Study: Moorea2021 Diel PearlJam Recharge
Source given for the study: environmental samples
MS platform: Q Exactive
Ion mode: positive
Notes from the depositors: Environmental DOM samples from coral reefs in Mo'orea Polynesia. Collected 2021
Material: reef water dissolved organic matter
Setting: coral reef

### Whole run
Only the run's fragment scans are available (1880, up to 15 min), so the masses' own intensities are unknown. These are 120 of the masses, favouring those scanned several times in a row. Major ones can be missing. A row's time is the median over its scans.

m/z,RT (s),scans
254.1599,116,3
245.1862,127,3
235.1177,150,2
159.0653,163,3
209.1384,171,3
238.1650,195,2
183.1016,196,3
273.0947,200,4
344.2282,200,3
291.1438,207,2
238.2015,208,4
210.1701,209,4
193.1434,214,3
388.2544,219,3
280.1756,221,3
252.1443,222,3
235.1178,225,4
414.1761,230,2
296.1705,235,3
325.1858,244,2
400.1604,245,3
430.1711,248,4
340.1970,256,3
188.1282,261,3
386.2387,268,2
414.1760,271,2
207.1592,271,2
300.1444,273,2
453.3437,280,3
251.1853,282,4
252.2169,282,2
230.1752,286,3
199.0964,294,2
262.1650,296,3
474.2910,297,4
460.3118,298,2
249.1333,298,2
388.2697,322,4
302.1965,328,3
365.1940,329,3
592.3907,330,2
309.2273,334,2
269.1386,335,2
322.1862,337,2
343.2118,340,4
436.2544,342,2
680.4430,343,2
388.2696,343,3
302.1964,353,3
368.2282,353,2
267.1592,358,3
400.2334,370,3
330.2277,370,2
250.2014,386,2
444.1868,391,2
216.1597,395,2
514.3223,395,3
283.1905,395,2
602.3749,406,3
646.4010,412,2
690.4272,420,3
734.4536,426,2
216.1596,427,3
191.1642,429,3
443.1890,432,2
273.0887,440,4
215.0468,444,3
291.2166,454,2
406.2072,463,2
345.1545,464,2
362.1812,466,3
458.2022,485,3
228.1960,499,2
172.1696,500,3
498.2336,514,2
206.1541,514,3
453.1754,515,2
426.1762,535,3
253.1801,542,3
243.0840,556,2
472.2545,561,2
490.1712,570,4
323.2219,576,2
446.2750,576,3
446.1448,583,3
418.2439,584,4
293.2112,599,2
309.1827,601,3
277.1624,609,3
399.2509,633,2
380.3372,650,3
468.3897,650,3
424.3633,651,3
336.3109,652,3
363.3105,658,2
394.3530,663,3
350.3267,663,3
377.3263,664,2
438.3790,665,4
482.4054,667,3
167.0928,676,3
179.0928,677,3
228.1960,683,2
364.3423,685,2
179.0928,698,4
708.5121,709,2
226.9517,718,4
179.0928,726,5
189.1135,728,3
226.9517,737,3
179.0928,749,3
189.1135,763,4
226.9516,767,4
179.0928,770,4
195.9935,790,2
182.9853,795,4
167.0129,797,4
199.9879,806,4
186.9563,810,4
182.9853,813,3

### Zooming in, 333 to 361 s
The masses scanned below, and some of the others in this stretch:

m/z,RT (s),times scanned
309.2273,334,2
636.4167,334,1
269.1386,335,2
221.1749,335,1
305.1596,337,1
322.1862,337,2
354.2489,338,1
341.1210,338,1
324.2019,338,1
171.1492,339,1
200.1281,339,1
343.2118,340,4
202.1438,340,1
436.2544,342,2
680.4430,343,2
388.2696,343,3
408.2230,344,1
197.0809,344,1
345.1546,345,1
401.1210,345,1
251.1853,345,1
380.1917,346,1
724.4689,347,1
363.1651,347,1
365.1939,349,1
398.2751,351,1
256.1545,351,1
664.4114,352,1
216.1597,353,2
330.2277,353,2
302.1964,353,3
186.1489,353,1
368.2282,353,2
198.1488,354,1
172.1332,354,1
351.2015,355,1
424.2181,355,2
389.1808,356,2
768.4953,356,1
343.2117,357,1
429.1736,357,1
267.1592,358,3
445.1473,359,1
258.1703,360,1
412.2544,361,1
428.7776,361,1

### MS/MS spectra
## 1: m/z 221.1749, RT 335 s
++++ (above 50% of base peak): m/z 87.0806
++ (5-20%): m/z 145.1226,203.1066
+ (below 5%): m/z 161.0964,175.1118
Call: Likely formula C11H24O4 ([M+H]+, ion C11H25O4+). Confidence 0.97.
Fragment ions: 87.0806 = C5H11O+ | 145.1226 = C8H17O2+ (C3H8O2 lost)

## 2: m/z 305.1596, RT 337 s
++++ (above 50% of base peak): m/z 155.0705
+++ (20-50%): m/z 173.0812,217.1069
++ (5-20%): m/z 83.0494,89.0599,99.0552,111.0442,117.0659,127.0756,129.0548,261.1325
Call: Likely formula C14H24O7 ([M+H]+, ion C14H25O7+). Confidence 0.85.
Structure candidates, most likely first: 1,4,7,10,13-pentaoxacyclononadecane-14,19-dione, O=C1CCCCC(=O)OCCOCCOCCOCCO1 as [M+H]+ (32%) | bis[2-(2-hydroxyethoxy)ethyl] hexanedioate, O=C(CCCCC(=O)OCCOCCO)OCCOCCO as [M+H-H2O]+ (8%) | other (60%)
Fragment ions: 83.0494 = C5H7O+ | 89.0599 = C4H9O2+ | 111.0442 = C6H7O2+ | 127.0756 = C7H11O2+ | 129.0548 = C6H9O3+ | 155.0705 = C8H11O3+ | 173.0812 = C8H13O4+ | 217.1069 = C10H17O5+ (C4H8O2 lost) | 261.1325 = C12H21O6+ (C2H4O lost)

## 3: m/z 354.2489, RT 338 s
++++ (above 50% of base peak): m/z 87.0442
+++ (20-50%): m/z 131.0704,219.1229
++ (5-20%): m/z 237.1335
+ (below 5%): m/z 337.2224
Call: Likely formula C16H32O7 ([M+NH4]+, ion C16H36NO7+). Confidence 0.99.
Fragment ions: 87.0442 = C4H7O2+ | 131.0704 = C6H11O3+ | 237.1335 = C10H21O6+ | 337.2224 = C16H33O7+ (NH3 lost)

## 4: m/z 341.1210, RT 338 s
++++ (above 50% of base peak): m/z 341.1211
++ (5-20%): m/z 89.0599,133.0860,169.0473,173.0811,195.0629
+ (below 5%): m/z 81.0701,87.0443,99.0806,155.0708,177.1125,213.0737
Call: Likely formula C14H22O8 ([M+Na]+, ion C14H22NaO8+). Confidence 0.99.
Structure candidates for C14H22O8 [M+Na]+, most likely first: 6-[2-(5-carboxypentanoyloxy)ethoxy]-6-oxohexanoic acid, O=C(O)CCCCC(=O)OCCOC(=O)CCCCC(=O)O (39%) | other (61%)
Fragment ions: 81.0701 = C6H9+ | 87.0443 = C4H7O2+ | 89.0599 = C4H9O2+ | 99.0806 = C6H11O+ | 133.0860 = C6H13O3+ | 155.0708 = C8H11O3+ | 169.0473 = C6H10NaO4+ | 173.0811 = C8H13O4+ | 177.1125 = C8H17O4+ | 195.0629 = C8H12NaO4+ | 213.0737 = C8H14NaO5+ | 341.1211 = precursor

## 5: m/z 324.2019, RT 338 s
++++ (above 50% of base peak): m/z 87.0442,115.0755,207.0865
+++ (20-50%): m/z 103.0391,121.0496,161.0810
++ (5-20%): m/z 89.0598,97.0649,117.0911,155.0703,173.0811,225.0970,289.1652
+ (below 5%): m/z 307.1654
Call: Likely formula C14H26O7 ([M+NH4]+, ion C14H30NO7+). Confidence 0.98.
Fragment ions: 87.0442 = C4H7O2+ | 89.0598 = C4H9O2+ | 97.0649 = C6H9O+ | 103.0391 = C4H7O3+ | 115.0755 = C6H11O2+ | 117.0911 = C6H13O2+ | 121.0496 = C4H9O4+ | 155.0703 = C8H11O3+ | 161.0810 = C7H13O4+ | 173.0811 = C8H13O4+ | 207.0865 = C8H15O6+ | 225.0970 = C8H17O7+ (C6H13N lost) | 289.1652 = C14H25O6+ (H2O + NH3 lost)

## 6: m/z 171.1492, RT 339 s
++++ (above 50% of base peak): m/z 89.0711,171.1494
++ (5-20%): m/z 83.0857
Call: Likely formula C9H18N2O ([M+H]+, ion C9H19N2O+). Confidence 0.94.
Structure candidates for C9H18N2O [M+H]+, most likely first: 2-amino-N-cyclohexylpropanamide, CC(N)C(=O)NC1CCCCC1 (8%) | 2-(methylamino)-N-(1-methylcyclopentyl)acetamide, CNCC(=O)NC1(C)CCCC1 (4%) | 1-Cyclohexyl-3-ethylurea, CCNC(=O)NC1CCCCC1 (4%) | other (84%)
Fragment ions: 83.0857 = C6H11+ (C3H8N2O lost) | 89.0711 = C3H9N2O+ (C6H10 lost) | 171.1494 = precursor

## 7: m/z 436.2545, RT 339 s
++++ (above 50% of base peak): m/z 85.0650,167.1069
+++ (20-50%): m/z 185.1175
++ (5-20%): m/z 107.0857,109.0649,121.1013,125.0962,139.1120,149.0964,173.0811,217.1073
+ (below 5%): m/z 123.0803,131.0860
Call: Likely formula C20H34O9 ([M+NH4]+, ion C20H38NO9+). Confidence 0.98.
Fragment ions: 85.0650 = C5H9O+ | 107.0857 = C8H11+ | 109.0649 = C7H9O+ | 121.1013 = C9H13+ | 123.0803 = C8H11O+ | 125.0962 = C8H13O+ | 131.0860 = C10H11+ | 139.1120 = C9H15O+ | 149.0964 = C10H13O+ | 167.1069 = C10H15O2+ | 173.0811 = C8H13O4+ | 185.1175 = C10H17O3+ | 217.1073 = C10H17O5+

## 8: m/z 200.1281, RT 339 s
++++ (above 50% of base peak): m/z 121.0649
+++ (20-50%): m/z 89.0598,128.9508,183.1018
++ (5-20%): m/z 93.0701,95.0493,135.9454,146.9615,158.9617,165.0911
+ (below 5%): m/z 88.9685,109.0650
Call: Tentatively 2-(2-phenoxyethoxy)ethanol, OCCOCCOc1ccccc1 (C10H14O3, [M+NH4]+). Confidence 0.65.
Structure candidates for C10H14O3 [M+NH4]+, most likely first: 2-(2-phenoxyethoxy)ethanol, OCCOCCOc1ccccc1 (65%) | other (35%)
Fragment ions: 89.0598 = C4H9O2+ | 93.0701 = C7H9+ | 95.0493 = C6H7O+ | 109.0650 = C7H9O+ (C3H9NO2 lost) | 121.0649 = C8H9O+ | 165.0911 = C10H13O2+ (H2O + NH3 lost) | 183.1018 = C10H15O3+ (NH3 lost)

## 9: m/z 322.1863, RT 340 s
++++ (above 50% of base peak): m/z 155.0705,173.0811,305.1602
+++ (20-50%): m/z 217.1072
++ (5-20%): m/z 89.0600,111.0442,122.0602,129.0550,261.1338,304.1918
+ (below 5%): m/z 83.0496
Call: Appears at about the same time as scan 2, and the two masses fit one molecule, C14H24O7, as [M+H]+ there and [M+NH4]+ here. Tentatively 1,4,7,10,13-pentaoxacyclononadecane-14,19-dione, O=C1CCCCC(=O)OCCOCCOCCOCCO1 (C14H24O7, [M+NH4]+). Confidence 0.53.
Structure candidates for C14H24O7 [M+NH4]+, most likely first: 1,4,7,10,13-pentaoxacyclononadecane-14,19-dione, O=C1CCCCC(=O)OCCOCCOCCOCCO1 (53%) | other (47%)
Fragment ions: 83.0496 = C5H7O+ | 89.0600 = C4H9O2+ | 111.0442 = C6H7O2+ | 129.0550 = C6H9O3+ | 155.0705 = C8H11O3+ | 173.0811 = C8H13O4+ | 217.1072 = C10H17O5+ | 261.1338 = C12H21O6+ (C2H7NO lost) | 305.1602 = C14H25O7+ (NH3 lost)

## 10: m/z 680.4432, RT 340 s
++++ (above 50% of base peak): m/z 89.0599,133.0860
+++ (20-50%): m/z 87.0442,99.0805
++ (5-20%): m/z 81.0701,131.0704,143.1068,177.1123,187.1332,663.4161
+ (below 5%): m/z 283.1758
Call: Tentatively OCCOCCOCCOCCOCCOCCOCCCCOCCOCCOCCOCCOCCOCCOCCO or a related isomer (C30H62O15, [M+NH4]+). Confidence 0.52. Likely class: Organooxygen compounds.
Fragment ions: 81.0701 = C6H9+ | 87.0442 = C4H7O2+ | 89.0599 = C4H9O2+ | 99.0805 = C6H11O+ | 131.0704 = C6H11O3+ | 133.0860 = C6H13O3+ | 143.1068 = C8H15O2+ | 177.1123 = C8H17O4+ | 187.1332 = C10H19O3+ | 283.1758 = C12H27O7+ | 663.4161 = C30H63O15+ (NH3 lost)

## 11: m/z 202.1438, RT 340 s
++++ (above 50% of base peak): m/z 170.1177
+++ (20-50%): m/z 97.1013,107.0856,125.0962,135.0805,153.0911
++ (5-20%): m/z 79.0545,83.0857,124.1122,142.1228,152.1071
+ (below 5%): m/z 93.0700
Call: Ion formula C10H20NO3+; adduct and structure open. Confidence 1.00. Likely class: Fatty Acyls.
Fragment ions: 79.0545 = C6H7+ | 83.0857 = C6H11+ | 93.0700 = C7H9+ | 97.1013 = C7H13+ | 107.0856 = C8H11+ | 124.1122 = C8H14N+ (C2H6O3 lost) | 125.0962 = C8H13O+ (C2H7NO2 lost) | 135.0805 = C9H11O+ | 142.1228 = C8H16NO+ (C2H4O2 lost) | 152.1071 = C9H14NO+ | 153.0911 = C9H13O2+ | 170.1177 = C9H16NO2+ (CH4O lost)

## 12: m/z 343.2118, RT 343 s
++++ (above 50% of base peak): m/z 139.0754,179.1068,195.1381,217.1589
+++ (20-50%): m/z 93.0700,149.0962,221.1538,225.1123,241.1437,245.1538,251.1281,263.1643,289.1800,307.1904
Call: Ion formula C18H31O6+; adduct and structure open. Confidence 1.00.
Fragment ions: 93.0700 = C7H9+ | 139.0754 = C8H11O2+ | 149.0962 = C10H13O+ | 179.1068 = C11H15O2+ | 195.1381 = C12H19O2+ | 217.1589 = C15H21O+ | 221.1538 = C14H21O2+ | 225.1123 = C12H17O4+ | 241.1437 = C13H21O4+ | 245.1538 = C16H21O2+ | 263.1643 = C16H23O3+ | 289.1800 = C18H25O3+ (3 H2O lost) | 307.1904 = C18H27O4+ (2 H2O lost)

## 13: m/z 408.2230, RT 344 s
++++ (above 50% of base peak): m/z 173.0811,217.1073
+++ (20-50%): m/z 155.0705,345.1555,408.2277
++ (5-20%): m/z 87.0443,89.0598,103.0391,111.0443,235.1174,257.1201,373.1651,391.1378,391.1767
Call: Likely formula C18H30O9 ([M+NH4]+, ion C18H34NO9+). Confidence 0.77.
Fragment ions: 87.0443 = C4H7O2+ | 89.0598 = C4H9O2+ | 103.0391 = C4H7O3+ | 111.0443 = C6H7O2+ | 155.0705 = C8H11O3+ | 173.0811 = C8H13O4+ | 217.1073 = C10H17O5+ | 235.1174 = C10H19O6+ | 345.1555 = C16H25O8+ | 408.2277 = precursor

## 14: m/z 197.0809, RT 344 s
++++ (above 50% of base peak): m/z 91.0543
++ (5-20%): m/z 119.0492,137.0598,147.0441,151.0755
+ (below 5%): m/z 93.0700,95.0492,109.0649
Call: Likely formula C10H12O4 ([M+H]+, ion C10H13O4+). Confidence 0.81.
Fragment ions: 91.0543 = C7H7+ | 93.0700 = C7H9+ | 95.0492 = C6H7O+ | 109.0649 = C7H9O+ (C3H4O3 lost) | 119.0492 = C8H7O+ (C2H6O3 lost) | 137.0598 = C8H9O2+ (C2H4O2 lost) | 147.0441 = C9H7O2+ | 151.0755 = C9H11O2+ (CH2O2 lost)

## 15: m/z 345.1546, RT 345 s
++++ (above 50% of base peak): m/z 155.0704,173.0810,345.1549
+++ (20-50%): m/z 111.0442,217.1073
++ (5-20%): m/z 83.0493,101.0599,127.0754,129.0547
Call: Ion formula C16H25O8+; adduct and structure open. Confidence 0.92.
Fragment ions: 83.0493 = C5H7O+ | 101.0599 = C5H9O2+ | 111.0442 = C6H7O2+ | 127.0754 = C7H11O2+ | 129.0547 = C6H9O3+ | 155.0704 = C8H11O3+ | 173.0810 = C8H13O4+ | 217.1073 = C10H17O5+ | 345.1549 = precursor

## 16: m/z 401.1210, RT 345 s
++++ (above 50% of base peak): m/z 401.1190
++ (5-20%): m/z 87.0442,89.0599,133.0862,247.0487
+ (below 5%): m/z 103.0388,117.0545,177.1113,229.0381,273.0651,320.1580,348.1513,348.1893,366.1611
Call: [M+K]+ of C16H26O9, probably O=C(O)CCCCC(=O)OCCOCCOC(=O)CCCCC(=O)O. Another ion of the same compound would help confirm this. Confidence 0.72.
Fragment ions: 87.0442 = C4H7O2+ | 89.0599 = C4H9O2+ | 103.0388 = C4H7O3+ | 117.0545 = C5H9O3+ | 133.0862 = C6H13O3+ | 401.1190 = precursor

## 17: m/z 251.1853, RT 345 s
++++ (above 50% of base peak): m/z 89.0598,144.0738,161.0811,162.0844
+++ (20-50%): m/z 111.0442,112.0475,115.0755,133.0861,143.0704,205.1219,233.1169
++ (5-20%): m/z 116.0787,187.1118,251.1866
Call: Likely formula C12H26O5 ([M+H]+, ion C12H27O5+). Much of the strong signal is not assigned to this ion.

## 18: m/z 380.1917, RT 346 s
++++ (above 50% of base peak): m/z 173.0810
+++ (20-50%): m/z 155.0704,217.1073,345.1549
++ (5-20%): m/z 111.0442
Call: Appears at about the same time as scan 16, and the two masses fit one molecule, C16H26O9, as [M+K]+ there and [M+NH4]+ here. [M+NH4]+ of C16H26O9, probably O=C(O)CCCCC(=O)OCCOCCOC(=O)CCCCC(=O)O. Confidence 0.79. Likely class: Carboxylic acids and derivatives.
Structure candidates for C16H26O9 [M+NH4]+, most likely first: O=C(O)CCCCC(=O)OCCOCCOC(=O)CCCCC(=O)O (79%) | other (21%)
Fragment ions: 111.0442 = C6H7O2+ | 155.0704 = C8H11O3+ | 173.0810 = C8H13O4+ | 217.1073 = C10H17O5+ | 345.1549 = C16H25O8+ (H2O + NH3 lost)

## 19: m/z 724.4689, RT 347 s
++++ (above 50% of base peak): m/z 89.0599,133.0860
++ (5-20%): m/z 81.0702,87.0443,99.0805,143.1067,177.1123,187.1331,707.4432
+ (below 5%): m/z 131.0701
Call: Likely formula C32H66O16 ([M+NH4]+, ion C32H70NO16+). Confidence 0.80. Likely class: Organooxygen compounds.
Fragment ions: 81.0702 = C6H9+ | 87.0443 = C4H7O2+ | 89.0599 = C4H9O2+ | 99.0805 = C6H11O+ | 131.0701 = C6H11O3+ | 133.0860 = C6H13O3+ | 143.1067 = C8H15O2+ | 177.1123 = C8H17O4+ | 187.1331 = C10H19O3+ | 707.4432 = C32H67O16+ (NH3 lost)

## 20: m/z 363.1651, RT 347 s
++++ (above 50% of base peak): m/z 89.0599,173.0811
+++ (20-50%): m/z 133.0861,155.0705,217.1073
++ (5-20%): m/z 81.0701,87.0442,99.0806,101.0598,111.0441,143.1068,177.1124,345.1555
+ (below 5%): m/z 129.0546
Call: Appears at about the same time as scan 16, and the two masses fit one molecule, C16H26O9, as [M+K]+ there and [M+H]+ here. Tentatively O=C(O)CCCCC(=O)OCCOCCOC(=O)CCCCC(=O)O (C16H26O9, [M+H]+). Confidence 0.57. Likely class: Carboxylic acids and derivatives.
Structure candidates for C16H26O9 [M+H]+, most likely first: O=C(O)CCCCC(=O)OCCOCCOC(=O)CCCCC(=O)O (57%) | other (43%)
Fragment ions: 81.0701 = C6H9+ | 87.0442 = C4H7O2+ | 89.0599 = C4H9O2+ | 99.0806 = C6H11O+ | 101.0598 = C5H9O2+ | 111.0441 = C6H7O2+ | 129.0546 = C6H9O3+ | 133.0861 = C6H13O3+ | 143.1068 = C8H15O2+ | 155.0705 = C8H11O3+ | 173.0811 = C8H13O4+ | 177.1124 = C8H17O4+ | 217.1073 = C10H17O5+ | 345.1555 = C16H25O8+ (H2O lost)

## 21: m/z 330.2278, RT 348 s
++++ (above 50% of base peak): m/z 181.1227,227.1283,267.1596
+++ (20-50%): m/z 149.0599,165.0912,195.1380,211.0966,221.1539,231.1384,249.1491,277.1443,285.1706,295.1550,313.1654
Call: Losses from the precursor: C2H7N to 285.1706. Ranked ion formulas (unconfirmed): C17H32NO5+ 0.30.

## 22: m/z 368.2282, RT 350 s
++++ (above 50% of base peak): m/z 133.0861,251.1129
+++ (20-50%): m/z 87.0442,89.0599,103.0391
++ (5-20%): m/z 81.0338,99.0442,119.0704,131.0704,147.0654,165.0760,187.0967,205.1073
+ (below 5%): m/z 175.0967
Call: Likely formula C16H30O8 ([M+NH4]+, ion C16H34NO8+). Confidence 0.98.
Fragment ions: 81.0338 = C5H5O+ | 87.0442 = C4H7O2+ | 89.0599 = C4H9O2+ | 99.0442 = C5H7O2+ | 103.0391 = C4H7O3+ | 119.0704 = C5H11O3+ | 131.0704 = C6H11O3+ | 133.0861 = C6H13O3+ | 147.0654 = C6H11O4+ | 165.0760 = C6H13O5+ | 175.0967 = C8H15O4+ | 187.0967 = C9H15O4+ | 205.1073 = C9H17O5+ | 251.1129 = C10H19O7+

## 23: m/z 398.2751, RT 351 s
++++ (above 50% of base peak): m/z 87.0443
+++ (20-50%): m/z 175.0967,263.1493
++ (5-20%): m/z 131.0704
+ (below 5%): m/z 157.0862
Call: Likely formula C18H36O8 ([M+NH4]+, ion C18H40NO8+). Confidence 0.99.
Fragment ions: 87.0443 = C4H7O2+ | 131.0704 = C6H11O3+ | 157.0862 = C8H13O3+ | 175.0967 = C8H15O4+

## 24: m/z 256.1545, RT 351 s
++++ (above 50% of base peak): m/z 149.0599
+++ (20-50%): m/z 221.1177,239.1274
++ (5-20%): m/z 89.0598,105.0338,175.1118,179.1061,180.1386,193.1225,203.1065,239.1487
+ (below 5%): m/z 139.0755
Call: Likely formula C13H18O4 ([M+NH4]+, ion C13H22NO4+).

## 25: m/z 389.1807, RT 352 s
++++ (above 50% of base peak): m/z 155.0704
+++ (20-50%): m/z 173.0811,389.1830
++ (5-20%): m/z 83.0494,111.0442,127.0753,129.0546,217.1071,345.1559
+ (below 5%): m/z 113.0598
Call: Tentatively 1,4,7,14,17-pentaoxacyclotricosane-8,13,18,23-tetrone, O=C1CCCCC(=O)OCCOC(=O)CCCCC(=O)OCCOCCO1 (C18H28O9, [M+H]+). Confidence 0.63.
Structure candidates for C18H28O9 [M+H]+, most likely first: 1,4,7,14,17-pentaoxacyclotricosane-8,13,18,23-tetrone, O=C1CCCCC(=O)OCCOC(=O)CCCCC(=O)OCCOCCO1 (63%) | other (37%)
Fragment ions: 83.0494 = C5H7O+ | 111.0442 = C6H7O2+ | 113.0598 = C6H9O2+ | 127.0753 = C7H11O2+ | 129.0546 = C6H9O3+ | 155.0704 = C8H11O3+ | 173.0811 = C8H13O4+ | 217.1071 = C10H17O5+ | 345.1559 = C16H25O8+ (C2H4O lost) | 389.1830 = precursor

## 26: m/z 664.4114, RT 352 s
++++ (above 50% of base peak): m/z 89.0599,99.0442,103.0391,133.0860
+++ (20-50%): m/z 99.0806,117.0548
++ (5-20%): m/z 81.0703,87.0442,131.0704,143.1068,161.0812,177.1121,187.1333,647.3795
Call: Likely formula C29H58O15 ([M+NH4]+, ion C29H62NO15+). Confidence 0.96.
Fragment ions: 81.0703 = C6H9+ | 87.0442 = C4H7O2+ | 89.0599 = C4H9O2+ | 99.0442 = C5H7O2+ | 99.0806 = C6H11O+ | 103.0391 = C4H7O3+ | 117.0548 = C5H9O3+ | 131.0704 = C6H11O3+ | 133.0860 = C6H13O3+ | 143.1068 = C8H15O2+ | 161.0812 = C7H13O4+ | 177.1121 = C8H17O4+ | 187.1333 = C10H19O3+

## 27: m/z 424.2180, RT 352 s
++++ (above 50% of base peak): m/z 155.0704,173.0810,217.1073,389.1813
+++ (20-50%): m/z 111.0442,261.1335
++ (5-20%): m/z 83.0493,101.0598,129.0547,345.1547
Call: Likely formula C18H30O10 ([M+NH4]+, ion C18H34NO10+). Confidence 1.00. Likely class: Carboxylic acids and derivatives.
Structure candidates for C18H30O10 [M+NH4]+, most likely first: O=C(O)CCCCC(=O)OCCOCCOCCOC(=O)CCCCC(=O)O (30%) | O=C(CCCCC(=O)OCCOC(=O)CCCCC(=O)OCCO)OCCO (5%) | O=C(O)CCCCC(=O)OCCOCCOC(=O)CCCCC(=O)OCCO (in silico) (3%) | other (62%)
Fragment ions: 83.0493 = C5H7O+ | 101.0598 = C5H9O2+ | 111.0442 = C6H7O2+ | 129.0547 = C6H9O3+ | 155.0704 = C8H11O3+ | 173.0810 = C8H13O4+ | 217.1073 = C10H17O5+ | 261.1335 = C12H21O6+ | 345.1547 = C16H25O8+ | 389.1813 = C18H29O9+ (H2O + NH3 lost)

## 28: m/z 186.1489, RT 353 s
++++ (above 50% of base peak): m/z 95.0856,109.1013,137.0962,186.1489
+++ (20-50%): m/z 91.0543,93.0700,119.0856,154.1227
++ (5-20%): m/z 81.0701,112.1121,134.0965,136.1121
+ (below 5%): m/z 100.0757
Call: Ion formula C10H20NO2+; adduct and structure open. Confidence 1.00.
Fragment ions: 81.0701 = C6H9+ | 91.0543 = C7H7+ | 93.0700 = C7H9+ | 95.0856 = C7H11+ (C3H9NO2 lost) | 100.0757 = C5H10NO+ (C5H10O lost) | 109.1013 = C8H13+ (C2H7NO2 lost) | 112.1121 = C7H14N+ (C3H6O2 lost) | 119.0856 = C9H11+ | 134.0965 = C9H12N+ | 136.1121 = C9H14N+ | 137.0962 = C9H13O+ | 154.1227 = C9H16NO+ (CH4O lost) | 186.1489 = precursor

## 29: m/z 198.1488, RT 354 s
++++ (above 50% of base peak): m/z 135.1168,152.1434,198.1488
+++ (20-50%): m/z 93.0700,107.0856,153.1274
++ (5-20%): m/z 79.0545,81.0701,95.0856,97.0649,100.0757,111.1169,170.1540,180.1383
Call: Ion formula C11H20NO2+; adduct and structure open. Confidence 1.00.
Fragment ions: 79.0545 = C6H7+ | 81.0701 = C6H9+ | 93.0700 = C7H9+ | 95.0856 = C7H11+ | 97.0649 = C6H9O+ | 100.0757 = C5H10NO+ (C6H10O lost) | 107.0856 = C8H11+ (C3H9NO2 lost) | 111.1169 = C8H15+ (C3H5NO2 lost) | 135.1168 = C10H15+ (CH5NO2 lost) | 152.1434 = C10H18N+ (CH2O2 lost) | 153.1274 = C10H17O+ (CH3NO lost) | 170.1540 = C10H20NO+ (CO lost) | 180.1383 = C11H18NO+ (H2O lost) | 198.1488 = precursor

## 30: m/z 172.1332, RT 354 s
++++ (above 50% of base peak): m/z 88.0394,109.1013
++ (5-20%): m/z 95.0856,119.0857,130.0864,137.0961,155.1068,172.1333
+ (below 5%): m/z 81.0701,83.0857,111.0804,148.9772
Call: Ion formula C9H18NO2+; adduct and structure open. Confidence 0.99.
Fragment ions: 81.0701 = C6H9+ (C3H9NO2 lost) | 83.0857 = C6H11+ (C3H7NO2 lost) | 88.0394 = C3H6NO2+ (C6H12 lost) | 95.0856 = C7H11+ (C2H7NO2 lost) | 109.1013 = C8H13+ (CH5NO2 lost) | 111.0804 = C7H11O+ (C2H7NO lost) | 119.0857 = C9H11+ (2 H2O + NH3 lost) | 130.0864 = C6H12NO2+ (C3H6 lost) | 137.0961 = C9H13O+ (H2O + NH3 lost) | 155.1068 = C9H15O2+ (NH3 lost) | 172.1333 = precursor

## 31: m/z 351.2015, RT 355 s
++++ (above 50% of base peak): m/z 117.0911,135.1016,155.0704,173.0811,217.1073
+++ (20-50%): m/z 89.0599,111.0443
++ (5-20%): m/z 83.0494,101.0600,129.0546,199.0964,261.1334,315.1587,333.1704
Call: Likely formula C16H30O8 ([M+H]+, ion C16H31O8+). Confidence 0.99.
Fragment ions: 83.0494 = C5H7O+ | 89.0599 = C4H9O2+ | 101.0600 = C5H9O2+ | 111.0443 = C6H7O2+ | 117.0911 = C6H13O2+ | 129.0546 = C6H9O3+ | 135.1016 = C6H15O3+ | 155.0704 = C8H11O3+ | 173.0811 = C8H13O4+ | 217.1073 = C10H17O5+ | 261.1334 = C12H21O6+ (C4H10O2 lost)

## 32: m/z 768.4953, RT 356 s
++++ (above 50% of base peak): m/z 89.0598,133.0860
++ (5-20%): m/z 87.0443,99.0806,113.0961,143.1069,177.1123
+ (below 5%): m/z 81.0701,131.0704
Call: Likely formula C34H70O17 ([M+NH4]+, ion C34H74NO17+). Confidence 0.92. Likely class: Organooxygen compounds.
Structure candidates for C34H70O17 [M+NH4]+, most likely first: CCC(CO)(COCCOCCOCCOCCOCCOCCOCCO)COCCOCCOCCOCCOCCOCCOCCO (in silico) (7%) | CCC(COCCOCCOCCOCCO)(COCCOCCOCCOCCOCCO)COCCOCCOCCOCCOCCO (in silico) (4%) | other (89%)
Fragment ions: 81.0701 = C6H9+ | 87.0443 = C4H7O2+ | 89.0598 = C4H9O2+ | 99.0806 = C6H11O+ | 113.0961 = C7H13O+ | 131.0704 = C6H11O3+ | 133.0860 = C6H13O3+ | 143.1069 = C8H15O2+ | 177.1123 = C8H17O4+

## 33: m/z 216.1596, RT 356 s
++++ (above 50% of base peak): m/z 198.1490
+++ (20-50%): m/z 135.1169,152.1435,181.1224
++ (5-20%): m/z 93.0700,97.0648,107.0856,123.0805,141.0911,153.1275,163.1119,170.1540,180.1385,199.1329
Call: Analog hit: a known compound | CCCC(C)CC(CN)CC(=O)O | [M+H]+ | delta +27.9949 | +CO. That gives C11H21NO3 ([M+H]+). Treat the relationship as a lead only.
Fragment ions: 93.0700 = C7H9+ | 97.0648 = C6H9O+ | 107.0856 = C8H11+ | 123.0805 = C8H11O+ | 135.1169 = C10H15+ | 152.1435 = C10H18N+ (CH2O2 + H2O lost) | 153.1275 = C10H17O+ (CH5NO2 lost) | 163.1119 = C11H15O+ (2 H2O + NH3 lost) | 170.1540 = C10H20NO+ (CH2O2 lost) | 180.1385 = C11H18NO+ (2 H2O lost) | 181.1224 = C11H17O2+ (H2O + NH3 lost) | 198.1490 = C11H20NO2+ (H2O lost) | 199.1329 = C11H19O3+ (NH3 lost)

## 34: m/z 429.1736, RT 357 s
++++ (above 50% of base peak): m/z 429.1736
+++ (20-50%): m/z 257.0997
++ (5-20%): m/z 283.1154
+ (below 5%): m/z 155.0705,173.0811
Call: Elutes with scan 27, and the two masses fit one molecule, C18H30O10, as [M+NH4]+ there and [M+Na]+ here. Tentatively O=C(O)CCCCC(=O)OCCOCCOCCOC(=O)CCCCC(=O)O or a related isomer (C18H30O10, [M+Na]+). Confidence 0.51. Likely class: Carboxylic acids and derivatives.
Structure candidates for C18H30O10 [M+Na]+, most likely first: O=C(O)CCCCC(=O)OCCOCCOCCOC(=O)CCCCC(=O)O (38%) | other (62%)
Fragment ions: 155.0705 = C8H11O3+ | 173.0811 = C8H13O4+ | 257.0997 = C10H18NaO6+ | 283.1154 = C12H20NaO6+ | 429.1736 = precursor

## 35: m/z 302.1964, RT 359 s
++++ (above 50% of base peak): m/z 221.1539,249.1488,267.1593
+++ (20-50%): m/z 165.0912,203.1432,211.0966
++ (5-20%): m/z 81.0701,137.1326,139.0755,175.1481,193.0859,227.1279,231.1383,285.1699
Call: Ion formula C15H28NO5+; adduct and structure open. Confidence 1.00.
Fragment ions: 81.0701 = C6H9+ | 137.1326 = C10H17+ | 139.0755 = C8H11O2+ | 165.0912 = C10H13O2+ | 175.1481 = C13H19+ | 203.1432 = C14H19O+ | 221.1539 = C14H21O2+ | 227.1279 = C12H19O4+ (C3H9NO lost) | 231.1383 = C15H19O2+ | 249.1488 = C15H21O3+ (2 H2O + NH3 lost) | 267.1593 = C15H23O4+ (H2O + NH3 lost) | 285.1699 = C15H25O5+ (NH3 lost)

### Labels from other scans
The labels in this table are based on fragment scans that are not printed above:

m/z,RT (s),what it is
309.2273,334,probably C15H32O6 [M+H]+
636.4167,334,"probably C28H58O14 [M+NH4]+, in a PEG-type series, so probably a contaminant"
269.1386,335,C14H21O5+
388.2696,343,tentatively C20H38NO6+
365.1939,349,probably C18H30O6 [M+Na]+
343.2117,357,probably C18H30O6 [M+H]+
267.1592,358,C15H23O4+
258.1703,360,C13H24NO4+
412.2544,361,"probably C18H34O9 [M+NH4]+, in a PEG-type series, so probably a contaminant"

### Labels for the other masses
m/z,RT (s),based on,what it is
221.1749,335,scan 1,probably C11H24O4 [M+H]+
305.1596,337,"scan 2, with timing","probably [M+H]+ of the molecule that gives 322.1862 (C14H24O7), usually a lab contaminant"
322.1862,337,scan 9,"tentatively 1,4,7,10,13-pentaoxacyclononadecane-14,19-dione, C14H24O7 [M+NH4]+, usually a lab contaminant"
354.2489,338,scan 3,probably C16H32O7 [M+NH4]+
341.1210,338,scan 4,probably C14H22O8 [M+Na]+
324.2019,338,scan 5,"probably C14H26O7 [M+NH4]+, in a PEG-type series, so probably a contaminant"
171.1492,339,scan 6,probably C9H18N2O [M+H]+
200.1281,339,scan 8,"tentatively 2-(2-phenoxyethoxy)ethanol, C10H14O3 [M+NH4]+, usually a lab contaminant"
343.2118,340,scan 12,C18H31O6+
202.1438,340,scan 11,C10H20NO3+
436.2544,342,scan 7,probably C20H34O9 [M+NH4]+
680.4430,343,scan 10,"tentatively OCCOCCOCCOCCOCCOCCOCCCCOCCOCCOCCOCCOCCOCCOCCO or an isomer, C30H62O15 [M+NH4]+, usually a lab contaminant"
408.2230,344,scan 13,probably C18H30O9 [M+NH4]+
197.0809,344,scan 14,probably C10H12O4 [M+H]+
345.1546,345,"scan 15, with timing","probably [M+H-H2O]+ of the molecule that gives 380.1917 (likely O=C(O)CCCCC(=O)OCCOCCOC(=O)CCCCC(=O)O), usually a lab contaminant"
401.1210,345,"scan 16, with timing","probably [M+K]+ of the molecule that gives 380.1917 (likely O=C(O)CCCCC(=O)OCCOCCOC(=O)CCCCC(=O)O), usually a lab contaminant"
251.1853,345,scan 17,probably C12H26O5 [M+H]+ (the spectrum may be mixed)
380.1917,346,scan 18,"likely O=C(O)CCCCC(=O)OCCOCCOC(=O)CCCCC(=O)O, C16H26O9 [M+NH4]+, usually a lab contaminant"
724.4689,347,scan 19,"probably C32H66O16 [M+NH4]+, in a PEG-type series, so probably a contaminant"
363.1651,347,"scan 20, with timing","probably [M+H]+ of the molecule that gives 380.1917 (likely O=C(O)CCCCC(=O)OCCOCCOC(=O)CCCCC(=O)O), usually a lab contaminant"
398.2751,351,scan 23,probably C18H36O8 [M+NH4]+
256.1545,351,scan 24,probably C13H18O4 [M+NH4]+
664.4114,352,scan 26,probably C29H58O15 [M+NH4]+
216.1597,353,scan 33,probably C11H21NO3 [M+H]+
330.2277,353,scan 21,unknown
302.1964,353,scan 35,C15H28NO5+
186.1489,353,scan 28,C10H20NO2+
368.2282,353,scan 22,"probably C16H30O8 [M+NH4]+, in a PEG-type series, so probably a contaminant"
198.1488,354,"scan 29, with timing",probably [M+H-H2O]+ of the molecule that gives 216.1597 (C11H21NO3)
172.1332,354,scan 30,C9H18NO2+
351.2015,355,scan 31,probably C16H30O8 [M+H]+
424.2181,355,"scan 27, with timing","probably [M+NH4]+ of the molecule that gives 429.1736 (tentatively O=C(O)CCCCC(=O)OCCOCCOCCOC(=O)CCCCC(=O)O or an isomer), usually a lab contaminant"
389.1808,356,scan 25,"tentatively 1,4,7,14,17-pentaoxacyclotricosane-8,13,18,23-tetrone, C18H28O9 [M+H]+, usually a lab contaminant"
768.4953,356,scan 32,"probably C34H70O17 [M+NH4]+, in a PEG-type series, so probably a contaminant"
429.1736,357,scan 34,"tentatively O=C(O)CCCCC(=O)OCCOCCOCCOC(=O)CCCCC(=O)O or an isomer, C18H30O10 [M+Na]+, usually a lab contaminant"
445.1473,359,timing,"probably [M+K]+ of the molecule that gives 429.1736 (tentatively O=C(O)CCCCC(=O)OCCOCCOCCOC(=O)CCCCC(=O)O or an isomer), usually a lab contaminant"
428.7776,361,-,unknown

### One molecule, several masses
- At 337 s, 2 masses probably come from one molecule, tentatively 1,4,7,10,13-pentaoxacyclononadecane-14,19-dione (C14H24O7), usually a lab contaminant: 322.1862 [M+NH4]+ and 305.1596 [M+H]+.
- At 346 s, 4 masses probably come from one molecule, likely O=C(O)CCCCC(=O)OCCOCCOC(=O)CCCCC(=O)O (C16H26O9), usually a lab contaminant: 380.1917 [M+NH4]+, 363.1651 [M+H]+, 401.1210 [M+K]+ and 345.1546 [M+H-H2O]+.
- At 353 s, 2 masses probably come from one molecule, C11H21NO3: 216.1597 [M+H]+ and 198.1488 [M+H-H2O]+.
- At 357 s, 3 masses probably come from one molecule, tentatively O=C(O)CCCCC(=O)OCCOCCOCCOC(=O)CCCCC(=O)O or an isomer (C18H30O10), usually a lab contaminant: 429.1736 [M+Na]+, 424.2181 [M+NH4]+ and 445.1473 [M+K]+.